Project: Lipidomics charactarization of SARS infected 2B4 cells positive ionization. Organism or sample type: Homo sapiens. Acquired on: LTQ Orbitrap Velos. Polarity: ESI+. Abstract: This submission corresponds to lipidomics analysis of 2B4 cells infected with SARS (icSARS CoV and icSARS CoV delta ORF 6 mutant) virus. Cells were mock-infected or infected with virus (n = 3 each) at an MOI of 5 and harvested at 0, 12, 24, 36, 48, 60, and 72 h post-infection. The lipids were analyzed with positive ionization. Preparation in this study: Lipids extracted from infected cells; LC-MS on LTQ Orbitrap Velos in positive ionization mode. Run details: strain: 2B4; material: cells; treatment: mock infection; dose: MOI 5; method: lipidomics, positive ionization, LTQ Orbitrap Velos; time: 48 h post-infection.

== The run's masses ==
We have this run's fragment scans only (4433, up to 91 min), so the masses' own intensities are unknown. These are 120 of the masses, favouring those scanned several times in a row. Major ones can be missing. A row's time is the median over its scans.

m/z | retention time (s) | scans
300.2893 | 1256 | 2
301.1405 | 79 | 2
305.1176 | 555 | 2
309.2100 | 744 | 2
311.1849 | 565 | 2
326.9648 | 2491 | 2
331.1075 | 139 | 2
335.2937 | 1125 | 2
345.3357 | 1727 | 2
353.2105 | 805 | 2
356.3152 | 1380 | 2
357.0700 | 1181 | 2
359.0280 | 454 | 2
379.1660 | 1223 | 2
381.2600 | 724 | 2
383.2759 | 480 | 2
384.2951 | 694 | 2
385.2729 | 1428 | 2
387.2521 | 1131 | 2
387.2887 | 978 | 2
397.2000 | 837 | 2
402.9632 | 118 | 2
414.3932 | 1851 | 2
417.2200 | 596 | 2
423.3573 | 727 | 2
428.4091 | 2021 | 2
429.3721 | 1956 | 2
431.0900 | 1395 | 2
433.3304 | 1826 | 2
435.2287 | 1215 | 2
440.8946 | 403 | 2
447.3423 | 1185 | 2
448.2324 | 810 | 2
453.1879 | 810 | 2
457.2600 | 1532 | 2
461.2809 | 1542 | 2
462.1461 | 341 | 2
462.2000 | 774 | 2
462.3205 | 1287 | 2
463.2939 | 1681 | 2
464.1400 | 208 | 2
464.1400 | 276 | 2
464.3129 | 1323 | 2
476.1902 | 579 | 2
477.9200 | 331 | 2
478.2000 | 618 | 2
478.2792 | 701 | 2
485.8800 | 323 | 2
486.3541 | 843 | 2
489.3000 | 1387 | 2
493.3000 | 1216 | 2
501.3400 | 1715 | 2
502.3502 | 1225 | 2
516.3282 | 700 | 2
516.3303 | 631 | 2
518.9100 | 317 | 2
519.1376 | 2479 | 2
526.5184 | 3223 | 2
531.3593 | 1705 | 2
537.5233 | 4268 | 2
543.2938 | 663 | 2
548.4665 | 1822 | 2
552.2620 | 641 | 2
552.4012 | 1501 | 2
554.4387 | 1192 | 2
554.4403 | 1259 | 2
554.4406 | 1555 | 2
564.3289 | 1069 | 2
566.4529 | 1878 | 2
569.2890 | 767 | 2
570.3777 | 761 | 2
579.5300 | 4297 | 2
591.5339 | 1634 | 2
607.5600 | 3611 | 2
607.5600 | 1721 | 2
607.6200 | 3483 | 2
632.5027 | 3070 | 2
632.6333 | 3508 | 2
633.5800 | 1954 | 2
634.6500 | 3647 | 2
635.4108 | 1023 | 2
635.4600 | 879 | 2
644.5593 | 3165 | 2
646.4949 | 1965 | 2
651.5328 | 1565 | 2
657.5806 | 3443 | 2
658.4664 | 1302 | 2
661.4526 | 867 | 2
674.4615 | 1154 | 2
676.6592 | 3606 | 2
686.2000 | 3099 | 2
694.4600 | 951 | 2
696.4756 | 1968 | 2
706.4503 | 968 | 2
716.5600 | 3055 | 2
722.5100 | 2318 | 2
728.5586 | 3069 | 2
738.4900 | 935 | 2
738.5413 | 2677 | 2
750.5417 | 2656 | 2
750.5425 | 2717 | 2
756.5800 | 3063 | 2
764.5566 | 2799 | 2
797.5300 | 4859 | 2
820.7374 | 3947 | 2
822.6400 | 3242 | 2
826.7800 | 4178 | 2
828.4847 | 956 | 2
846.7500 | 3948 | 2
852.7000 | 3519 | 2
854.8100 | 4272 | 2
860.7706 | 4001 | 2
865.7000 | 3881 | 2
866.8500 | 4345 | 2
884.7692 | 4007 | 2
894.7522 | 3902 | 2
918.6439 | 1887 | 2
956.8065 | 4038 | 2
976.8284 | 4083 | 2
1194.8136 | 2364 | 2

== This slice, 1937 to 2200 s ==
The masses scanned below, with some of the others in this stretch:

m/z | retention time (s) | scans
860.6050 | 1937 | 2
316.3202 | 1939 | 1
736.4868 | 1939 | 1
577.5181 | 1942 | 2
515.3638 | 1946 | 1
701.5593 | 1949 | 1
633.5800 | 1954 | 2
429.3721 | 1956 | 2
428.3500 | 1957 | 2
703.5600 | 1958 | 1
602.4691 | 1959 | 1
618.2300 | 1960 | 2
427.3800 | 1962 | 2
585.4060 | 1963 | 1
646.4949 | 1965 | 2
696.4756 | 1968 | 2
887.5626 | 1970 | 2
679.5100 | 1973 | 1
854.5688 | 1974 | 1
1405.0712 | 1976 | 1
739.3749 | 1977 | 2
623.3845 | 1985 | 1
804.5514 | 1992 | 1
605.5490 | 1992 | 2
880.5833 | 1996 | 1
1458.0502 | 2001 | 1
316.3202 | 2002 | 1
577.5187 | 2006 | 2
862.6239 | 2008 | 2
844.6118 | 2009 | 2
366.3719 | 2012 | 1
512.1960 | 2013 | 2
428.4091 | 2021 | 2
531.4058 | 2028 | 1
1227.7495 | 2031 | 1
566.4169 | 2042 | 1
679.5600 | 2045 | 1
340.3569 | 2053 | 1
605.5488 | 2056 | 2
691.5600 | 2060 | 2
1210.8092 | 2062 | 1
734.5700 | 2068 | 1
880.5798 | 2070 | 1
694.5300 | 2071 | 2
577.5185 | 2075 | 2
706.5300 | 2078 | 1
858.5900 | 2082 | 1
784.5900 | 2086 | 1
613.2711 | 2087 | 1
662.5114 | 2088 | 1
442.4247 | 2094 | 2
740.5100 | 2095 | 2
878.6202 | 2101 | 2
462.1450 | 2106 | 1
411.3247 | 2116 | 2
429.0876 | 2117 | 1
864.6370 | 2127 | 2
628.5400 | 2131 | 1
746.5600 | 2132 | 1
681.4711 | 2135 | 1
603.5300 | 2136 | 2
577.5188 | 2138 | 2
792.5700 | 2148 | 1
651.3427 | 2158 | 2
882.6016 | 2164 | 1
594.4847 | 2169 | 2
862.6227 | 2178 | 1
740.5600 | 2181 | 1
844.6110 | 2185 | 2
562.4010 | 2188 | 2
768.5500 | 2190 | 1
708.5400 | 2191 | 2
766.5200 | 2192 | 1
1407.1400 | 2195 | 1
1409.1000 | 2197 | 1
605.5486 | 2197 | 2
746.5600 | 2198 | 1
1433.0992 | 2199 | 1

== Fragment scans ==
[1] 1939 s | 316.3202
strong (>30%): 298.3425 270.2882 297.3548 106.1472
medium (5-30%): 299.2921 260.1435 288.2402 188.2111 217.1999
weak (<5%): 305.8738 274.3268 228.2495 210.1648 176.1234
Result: Tentative composition C19H42NO2+. Much of the strong signal is not assigned to this ion.

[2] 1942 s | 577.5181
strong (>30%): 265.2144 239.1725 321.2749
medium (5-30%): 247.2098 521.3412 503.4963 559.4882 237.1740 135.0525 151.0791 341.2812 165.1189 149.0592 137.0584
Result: Tentative composition C37H69O4+. This scan alone may not settle the call.

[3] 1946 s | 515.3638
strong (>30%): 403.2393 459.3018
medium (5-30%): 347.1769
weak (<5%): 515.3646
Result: Tentatively Irgafos 38, CCOP(Oc1c(C)cc(C(C)(C)C)cc1C(C)(C)C)Oc1c(C)cc(C(C)(C)C)cc1C(C)(C)C or a related isomer (C32H51O3P, [M+H]+). Likely class: Benzene and substituted derivatives.
Possible structures for C32H51O3P [M+H]+ (probability): Irgafos 38, CCOP(Oc1c(C)cc(C(C)(C)C)cc1C(C)(C)C)Oc1c(C)cc(C(C)(C)C)cc1C(C)(C)C, p=0.21; CCCCOP(Oc1ccc(C(C)(C)C)cc1C(C)(C)C)Oc1ccc(C(C)(C)C)cc1C(C)(C)C (in silico), p=0.07; tert-butyl bis(2,4-ditert-butylphenyl) phosphite, CC(C)(C)OP(Oc1ccc(C(C)(C)C)cc1C(C)(C)C)Oc1ccc(C(C)(C)C)cc1C(C)(C)C, p=0.07; other, p=0.65
Peak formulas, by exact mass: m/z 515.3646 precursor; m/z 459.3018 C28H44O3P+ loss of C4H8; m/z 403.2393 C24H36O3P+ loss of C8H16; m/z 347.1769 C20H28O3P+ loss of C12H24

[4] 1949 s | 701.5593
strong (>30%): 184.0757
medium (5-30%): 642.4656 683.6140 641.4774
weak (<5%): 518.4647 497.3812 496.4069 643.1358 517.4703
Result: C39H78N2O6P+; most likely C39H77N2O6P as [M+H]+. No structure assigned. This scan alone may not settle the call.
Peak formulas, by exact mass: m/z 184.0757 C12H10NO+

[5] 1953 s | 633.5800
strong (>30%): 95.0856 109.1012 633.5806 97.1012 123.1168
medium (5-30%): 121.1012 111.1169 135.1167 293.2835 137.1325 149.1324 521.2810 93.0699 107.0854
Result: Tentative composition C41H77O4+.
Peak formulas, by exact mass: m/z 633.5806 precursor; m/z 293.2835 C20H37O+; m/z 149.1324 C11H17+; m/z 137.1325 C10H17+; m/z 135.1167 C10H15+; m/z 123.1168 C9H15+; m/z 121.1012 C9H13+; m/z 111.1169 C8H15+; m/z 109.1012 C8H13+; m/z 107.0854 C8H11+; m/z 97.1012 C7H13+; m/z 95.0856 C7H11+; m/z 93.0699 C7H9+

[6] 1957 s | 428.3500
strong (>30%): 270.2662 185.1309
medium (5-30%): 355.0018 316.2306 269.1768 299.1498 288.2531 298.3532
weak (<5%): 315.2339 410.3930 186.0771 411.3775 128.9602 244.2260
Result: Tentative composition C28H46NO2+. This scan alone may not settle the call. Much of the strong signal is not assigned to this ion.

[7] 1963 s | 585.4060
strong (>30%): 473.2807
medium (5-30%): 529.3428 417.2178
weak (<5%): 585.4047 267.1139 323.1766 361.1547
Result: Tentative composition C36H58O4P+. Likely class: Benzene and substituted derivatives.
Peak formulas, by exact mass: m/z 585.4047 precursor; m/z 529.3428 C32H50O4P+ loss of C4H8; m/z 473.2807 C28H42O4P+ loss of C8H16; m/z 417.2178 C24H34O4P+ loss of C12H24

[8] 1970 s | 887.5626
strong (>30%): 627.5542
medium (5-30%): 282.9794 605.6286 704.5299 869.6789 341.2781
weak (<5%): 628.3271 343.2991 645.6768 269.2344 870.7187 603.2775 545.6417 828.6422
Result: Probably PI 38:4, C47H83O13P, as [M+H]+. This scan alone may not settle the call.
Peak formulas, by exact mass: m/z 704.5299 C46H73O3P+•; m/z 627.5542 C38H75O6+

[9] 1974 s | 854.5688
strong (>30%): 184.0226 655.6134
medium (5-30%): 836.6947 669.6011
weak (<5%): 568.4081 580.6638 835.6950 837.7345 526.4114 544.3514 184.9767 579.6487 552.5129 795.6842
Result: Tentative composition C50H81NO8P+. This scan alone may not settle the call.

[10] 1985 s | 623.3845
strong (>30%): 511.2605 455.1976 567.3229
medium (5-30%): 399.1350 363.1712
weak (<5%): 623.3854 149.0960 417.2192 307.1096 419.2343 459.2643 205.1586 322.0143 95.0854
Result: Losses from the precursor: C4H8 to 567.3229. Tentative formulas, best first: C38H56O5P+ 0.46; C28H55N4O11+ 0.09.

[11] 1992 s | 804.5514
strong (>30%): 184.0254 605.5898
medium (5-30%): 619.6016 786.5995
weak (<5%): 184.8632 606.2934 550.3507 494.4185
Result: Tentative composition C46H79NO8P+.

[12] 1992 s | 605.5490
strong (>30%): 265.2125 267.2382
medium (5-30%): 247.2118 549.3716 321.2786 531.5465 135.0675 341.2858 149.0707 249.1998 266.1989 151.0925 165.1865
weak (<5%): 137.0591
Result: Composition C39H73O4+; not identified further. This scan alone may not settle the call. Much of the strong signal is not assigned to this ion.

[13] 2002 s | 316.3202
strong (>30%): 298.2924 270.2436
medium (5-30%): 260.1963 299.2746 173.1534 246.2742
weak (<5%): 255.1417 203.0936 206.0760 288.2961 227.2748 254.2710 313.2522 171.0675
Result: Tentative composition C19H42NO2+. Much of the strong signal is not assigned to this ion.

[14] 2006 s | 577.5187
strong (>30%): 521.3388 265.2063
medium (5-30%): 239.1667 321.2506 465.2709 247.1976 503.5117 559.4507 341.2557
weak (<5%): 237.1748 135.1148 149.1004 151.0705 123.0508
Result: Composition C37H69O4+; not identified further. This scan alone may not settle the call. Much of the strong signal is not assigned to this ion.

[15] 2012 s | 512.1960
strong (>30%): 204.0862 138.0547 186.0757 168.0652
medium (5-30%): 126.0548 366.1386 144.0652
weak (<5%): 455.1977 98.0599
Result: Tentatively globo-H, CC(=O)NC1C(O)OC(CO)C(O)C1OC1OC(CO)C(O)C(O)C1OC1OC(C)C(O)C(O)C1O or a related isomer (C20H35NO15, [M+H-H2O]+). Likely class: Organooxygen compounds.
Possible structures for C20H35NO15 [M+H-H2O]+ (probability): globo-H, CC(=O)NC1C(O)OC(CO)C(O)C1OC1OC(CO)C(O)C(O)C1OC1OC(C)C(O)C(O)C1O, p=0.27; Glycan Le-X Trisaccharide, CC(=O)NC1C(O)OC(CO)C(OC2OC(CO)C(O)C(O)C2O)C1OC1OC(C)C(O)C(O)C1O, p=0.08; Glycan Le-A Trisaccharide, CC(=O)NC1C(O)OC(CO)C(OC2OC(C)C(O)C(O)C2O)C1OC1OC(CO)C(O)C(O)C1O, p=0.06; other, p=0.59
Peak formulas, by exact mass: m/z 366.1386 C14H24NO10+ loss of C6H10O4; m/z 204.0862 C8H14NO5+; m/z 186.0757 C8H12NO4+; m/z 168.0652 C8H10NO3+; m/z 144.0652 C6H10NO3+; m/z 138.0547 C7H8NO2+; m/z 126.0548 C6H8NO2+

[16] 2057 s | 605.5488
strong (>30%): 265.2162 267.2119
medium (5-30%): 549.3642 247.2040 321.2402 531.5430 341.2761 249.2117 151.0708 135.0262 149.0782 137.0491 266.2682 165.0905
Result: Tentative composition C39H73O4+.

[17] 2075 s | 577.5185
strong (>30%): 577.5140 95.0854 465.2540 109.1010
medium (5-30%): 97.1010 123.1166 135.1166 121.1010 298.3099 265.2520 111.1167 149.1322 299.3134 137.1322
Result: Low-mass fragments fit 149.1322 C11H17+, 137.1322 C10H17+, 135.1166 C10H15+, 123.1166 C9H15+, 121.1010 C9H13+, 111.1167 C8H15+, 109.1010 C8H13+, 97.1010 C7H13+, 95.0854 C7H11+.

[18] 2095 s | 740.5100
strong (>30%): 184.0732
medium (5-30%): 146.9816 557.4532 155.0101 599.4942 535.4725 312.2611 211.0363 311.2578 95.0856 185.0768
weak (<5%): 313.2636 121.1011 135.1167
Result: Tentative composition C41H73NO8P+. The selected precursor is its M+2 isotope peak.

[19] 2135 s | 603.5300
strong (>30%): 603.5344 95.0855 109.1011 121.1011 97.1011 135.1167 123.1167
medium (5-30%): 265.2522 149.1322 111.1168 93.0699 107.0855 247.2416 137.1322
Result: C39H71O4+; most likely C39H72O5 as [M+H-H2O]+. No structure assigned.
Peak formulas, by exact mass: m/z 603.5344 precursor; m/z 265.2522 C18H33O+; m/z 247.2416 C18H31+; m/z 149.1322 C11H17+; m/z 137.1322 C10H17+; m/z 135.1167 C10H15+; m/z 123.1167 C9H15+; m/z 121.1011 C9H13+; m/z 111.1168 C8H15+; m/z 109.1011 C8H13+; m/z 107.0855 C8H11+; m/z 97.1011 C7H13+; m/z 95.0855 C7H11+; m/z 93.0699 C7H9+

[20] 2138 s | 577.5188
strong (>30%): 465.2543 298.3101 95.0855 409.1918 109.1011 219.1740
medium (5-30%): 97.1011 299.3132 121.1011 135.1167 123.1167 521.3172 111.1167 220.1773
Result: Tentative composition C37H69O4+.

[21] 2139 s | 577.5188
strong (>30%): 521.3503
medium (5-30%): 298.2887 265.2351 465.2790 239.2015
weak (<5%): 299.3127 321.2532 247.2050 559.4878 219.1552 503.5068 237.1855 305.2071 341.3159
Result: Tentative composition C37H69O4+. This scan alone may not settle the call. Much of the strong signal is not assigned to this ion.

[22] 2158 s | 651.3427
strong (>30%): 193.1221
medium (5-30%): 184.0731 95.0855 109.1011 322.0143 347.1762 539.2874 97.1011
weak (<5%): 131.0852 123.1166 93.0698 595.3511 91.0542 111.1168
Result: Low-mass fragments fit 109.1011 C8H13+, 97.1011 C7H13+, 95.0855 C7H11+.

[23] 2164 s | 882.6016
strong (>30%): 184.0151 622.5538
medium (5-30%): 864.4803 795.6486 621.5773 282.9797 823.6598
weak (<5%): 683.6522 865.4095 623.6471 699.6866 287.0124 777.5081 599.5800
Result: Tentatively the lipid PC 44:10 (C52H84NO8P, [M+H]+). This scan alone may not settle the call.
Peak formulas, by exact mass: m/z 184.0151 C7H7NO3P+

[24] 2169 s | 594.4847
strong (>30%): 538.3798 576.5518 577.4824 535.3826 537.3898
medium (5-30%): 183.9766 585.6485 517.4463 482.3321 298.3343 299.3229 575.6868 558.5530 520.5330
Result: Composition C32H69NO6P+; not identified further. This scan alone may not settle the call. Much of the strong signal is not assigned to this ion.

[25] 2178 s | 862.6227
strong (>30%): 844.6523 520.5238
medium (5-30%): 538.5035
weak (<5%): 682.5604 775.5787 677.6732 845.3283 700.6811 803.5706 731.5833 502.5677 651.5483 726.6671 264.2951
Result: Tentative composition C46H88NO13+. This scan alone may not settle the call. Much of the strong signal is not assigned to this ion.

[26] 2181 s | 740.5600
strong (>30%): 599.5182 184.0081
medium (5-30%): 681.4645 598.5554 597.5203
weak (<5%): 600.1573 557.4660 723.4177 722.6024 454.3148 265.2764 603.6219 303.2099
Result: Tentatively the lipid PC O-34:4 (C42H78NO7P, [M+H]+). This scan alone may not settle the call.
Peak formulas, by exact mass: m/z 598.5554 C40H72NO2+ loss of C2H7O5P

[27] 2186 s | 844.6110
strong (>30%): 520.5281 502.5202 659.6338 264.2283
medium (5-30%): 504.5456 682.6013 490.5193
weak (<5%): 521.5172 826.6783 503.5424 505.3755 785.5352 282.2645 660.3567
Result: Composition C46H86NO12+; not identified further. This scan alone may not settle the call.

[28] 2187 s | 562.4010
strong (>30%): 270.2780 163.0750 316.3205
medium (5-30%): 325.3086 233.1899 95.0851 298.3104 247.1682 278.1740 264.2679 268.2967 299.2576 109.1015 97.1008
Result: Low-mass fragments fit 109.1015 C8H13+, 97.1008 C7H13+, 95.0851 C7H11+.

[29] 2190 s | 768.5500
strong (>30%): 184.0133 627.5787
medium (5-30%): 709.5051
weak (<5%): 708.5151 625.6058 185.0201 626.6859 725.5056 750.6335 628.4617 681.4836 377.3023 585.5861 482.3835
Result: Tentative composition C43H79NO8P+. This scan alone may not settle the call.
Peak formulas, by exact mass: m/z 709.5051 C40H72NO7P+•; m/z 185.0201 C4H10O6P+

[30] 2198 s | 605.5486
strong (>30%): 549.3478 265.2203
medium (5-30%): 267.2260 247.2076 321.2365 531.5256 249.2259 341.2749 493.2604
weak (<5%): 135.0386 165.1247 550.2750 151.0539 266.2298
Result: Composition C39H73O4+; not identified further. This scan alone may not settle the call. Much of the strong signal is not assigned to this ion.

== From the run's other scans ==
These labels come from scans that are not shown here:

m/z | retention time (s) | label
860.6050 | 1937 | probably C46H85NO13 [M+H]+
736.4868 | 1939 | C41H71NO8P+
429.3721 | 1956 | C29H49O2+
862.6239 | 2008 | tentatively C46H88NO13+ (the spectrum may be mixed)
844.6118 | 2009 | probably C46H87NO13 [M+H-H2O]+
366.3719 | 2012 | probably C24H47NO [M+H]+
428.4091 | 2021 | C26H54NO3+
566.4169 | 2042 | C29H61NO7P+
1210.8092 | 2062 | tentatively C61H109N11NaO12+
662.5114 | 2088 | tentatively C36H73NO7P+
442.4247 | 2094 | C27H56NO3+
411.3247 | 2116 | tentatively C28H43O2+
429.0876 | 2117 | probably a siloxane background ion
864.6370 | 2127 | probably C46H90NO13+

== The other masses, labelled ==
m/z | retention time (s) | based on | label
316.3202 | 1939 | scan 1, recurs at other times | tentatively C19H42NO2+ (the spectrum may be mixed) (perhaps background, or a peak's tail)
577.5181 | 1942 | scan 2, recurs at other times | tentatively C37H69O4+ (perhaps background, or a peak's tail)
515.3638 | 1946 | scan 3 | tentatively Irgafos 38 or an isomer, C32H51O3P [M+H]+, usually a lab contaminant
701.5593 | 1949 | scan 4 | probably C39H77N2O6P [M+H]+
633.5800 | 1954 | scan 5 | tentatively C41H77O4+
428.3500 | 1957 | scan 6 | tentatively C28H46NO2+ (the spectrum may be mixed)
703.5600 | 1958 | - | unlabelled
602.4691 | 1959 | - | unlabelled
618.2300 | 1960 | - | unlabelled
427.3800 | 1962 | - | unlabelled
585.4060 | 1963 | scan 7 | tentatively C36H58O4P+
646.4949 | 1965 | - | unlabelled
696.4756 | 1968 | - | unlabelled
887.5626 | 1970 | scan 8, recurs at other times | likely PI 38:4, C47H83O13P [M+H]+ (perhaps background, or a peak's tail)
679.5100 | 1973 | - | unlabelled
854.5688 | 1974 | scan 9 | tentatively C50H81NO8P+
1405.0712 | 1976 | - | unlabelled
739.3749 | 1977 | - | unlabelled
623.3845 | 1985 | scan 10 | unlabelled
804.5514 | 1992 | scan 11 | tentatively C46H79NO8P+
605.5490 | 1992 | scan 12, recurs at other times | probably C39H73O4+ (the spectrum may be mixed) (perhaps background, or a peak's tail)
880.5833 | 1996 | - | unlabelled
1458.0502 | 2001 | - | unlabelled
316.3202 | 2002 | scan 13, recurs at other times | tentatively C19H42NO2+ (the spectrum may be mixed) (perhaps background, or a peak's tail)
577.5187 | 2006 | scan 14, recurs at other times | probably C37H69O4+ (the spectrum may be mixed) (perhaps background, or a peak's tail)
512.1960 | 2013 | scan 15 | tentatively globo-H or an isomer, C20H35NO15 [M+H-H2O]+
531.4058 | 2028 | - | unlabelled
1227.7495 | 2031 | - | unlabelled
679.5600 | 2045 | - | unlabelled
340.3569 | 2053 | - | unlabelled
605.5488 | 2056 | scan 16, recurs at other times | tentatively C39H73O4+ (perhaps background, or a peak's tail)
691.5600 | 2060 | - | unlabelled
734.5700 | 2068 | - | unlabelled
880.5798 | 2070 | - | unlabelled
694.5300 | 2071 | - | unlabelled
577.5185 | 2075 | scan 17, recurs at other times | unlabelled (perhaps background, or a peak's tail)
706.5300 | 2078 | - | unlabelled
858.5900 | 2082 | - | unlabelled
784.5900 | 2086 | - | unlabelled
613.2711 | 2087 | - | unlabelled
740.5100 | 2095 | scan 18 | perhaps an isotope peak of C41H73NO8P+
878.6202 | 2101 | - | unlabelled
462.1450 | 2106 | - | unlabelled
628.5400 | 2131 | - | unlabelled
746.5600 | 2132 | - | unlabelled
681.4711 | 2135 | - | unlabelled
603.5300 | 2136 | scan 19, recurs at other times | probably C39H72O5 [M+H-H2O]+ (perhaps background, or a peak's tail)
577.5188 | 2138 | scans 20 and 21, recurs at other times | tentatively C37H69O4+ (perhaps background, or a peak's tail)
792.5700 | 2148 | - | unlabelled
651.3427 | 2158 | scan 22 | unlabelled
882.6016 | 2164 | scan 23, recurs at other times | tentatively PC 44:10, C52H84NO8P [M+H]+ (perhaps background, or a peak's tail)
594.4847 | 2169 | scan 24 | probably C32H69NO6P+ (the spectrum may be mixed)
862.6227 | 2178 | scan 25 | tentatively C46H88NO13+ (the spectrum may be mixed)
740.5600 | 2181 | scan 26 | tentatively PC O-34:4, C42H78NO7P [M+H]+
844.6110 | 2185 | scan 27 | probably C46H86NO12+
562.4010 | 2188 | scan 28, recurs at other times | unlabelled (perhaps background, or a peak's tail)
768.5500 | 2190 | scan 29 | tentatively C43H79NO8P+
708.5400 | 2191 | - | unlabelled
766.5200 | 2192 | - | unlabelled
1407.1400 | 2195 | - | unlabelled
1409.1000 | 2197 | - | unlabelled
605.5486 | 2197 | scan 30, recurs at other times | probably C39H73O4+ (the spectrum may be mixed) (perhaps background, or a peak's tail)
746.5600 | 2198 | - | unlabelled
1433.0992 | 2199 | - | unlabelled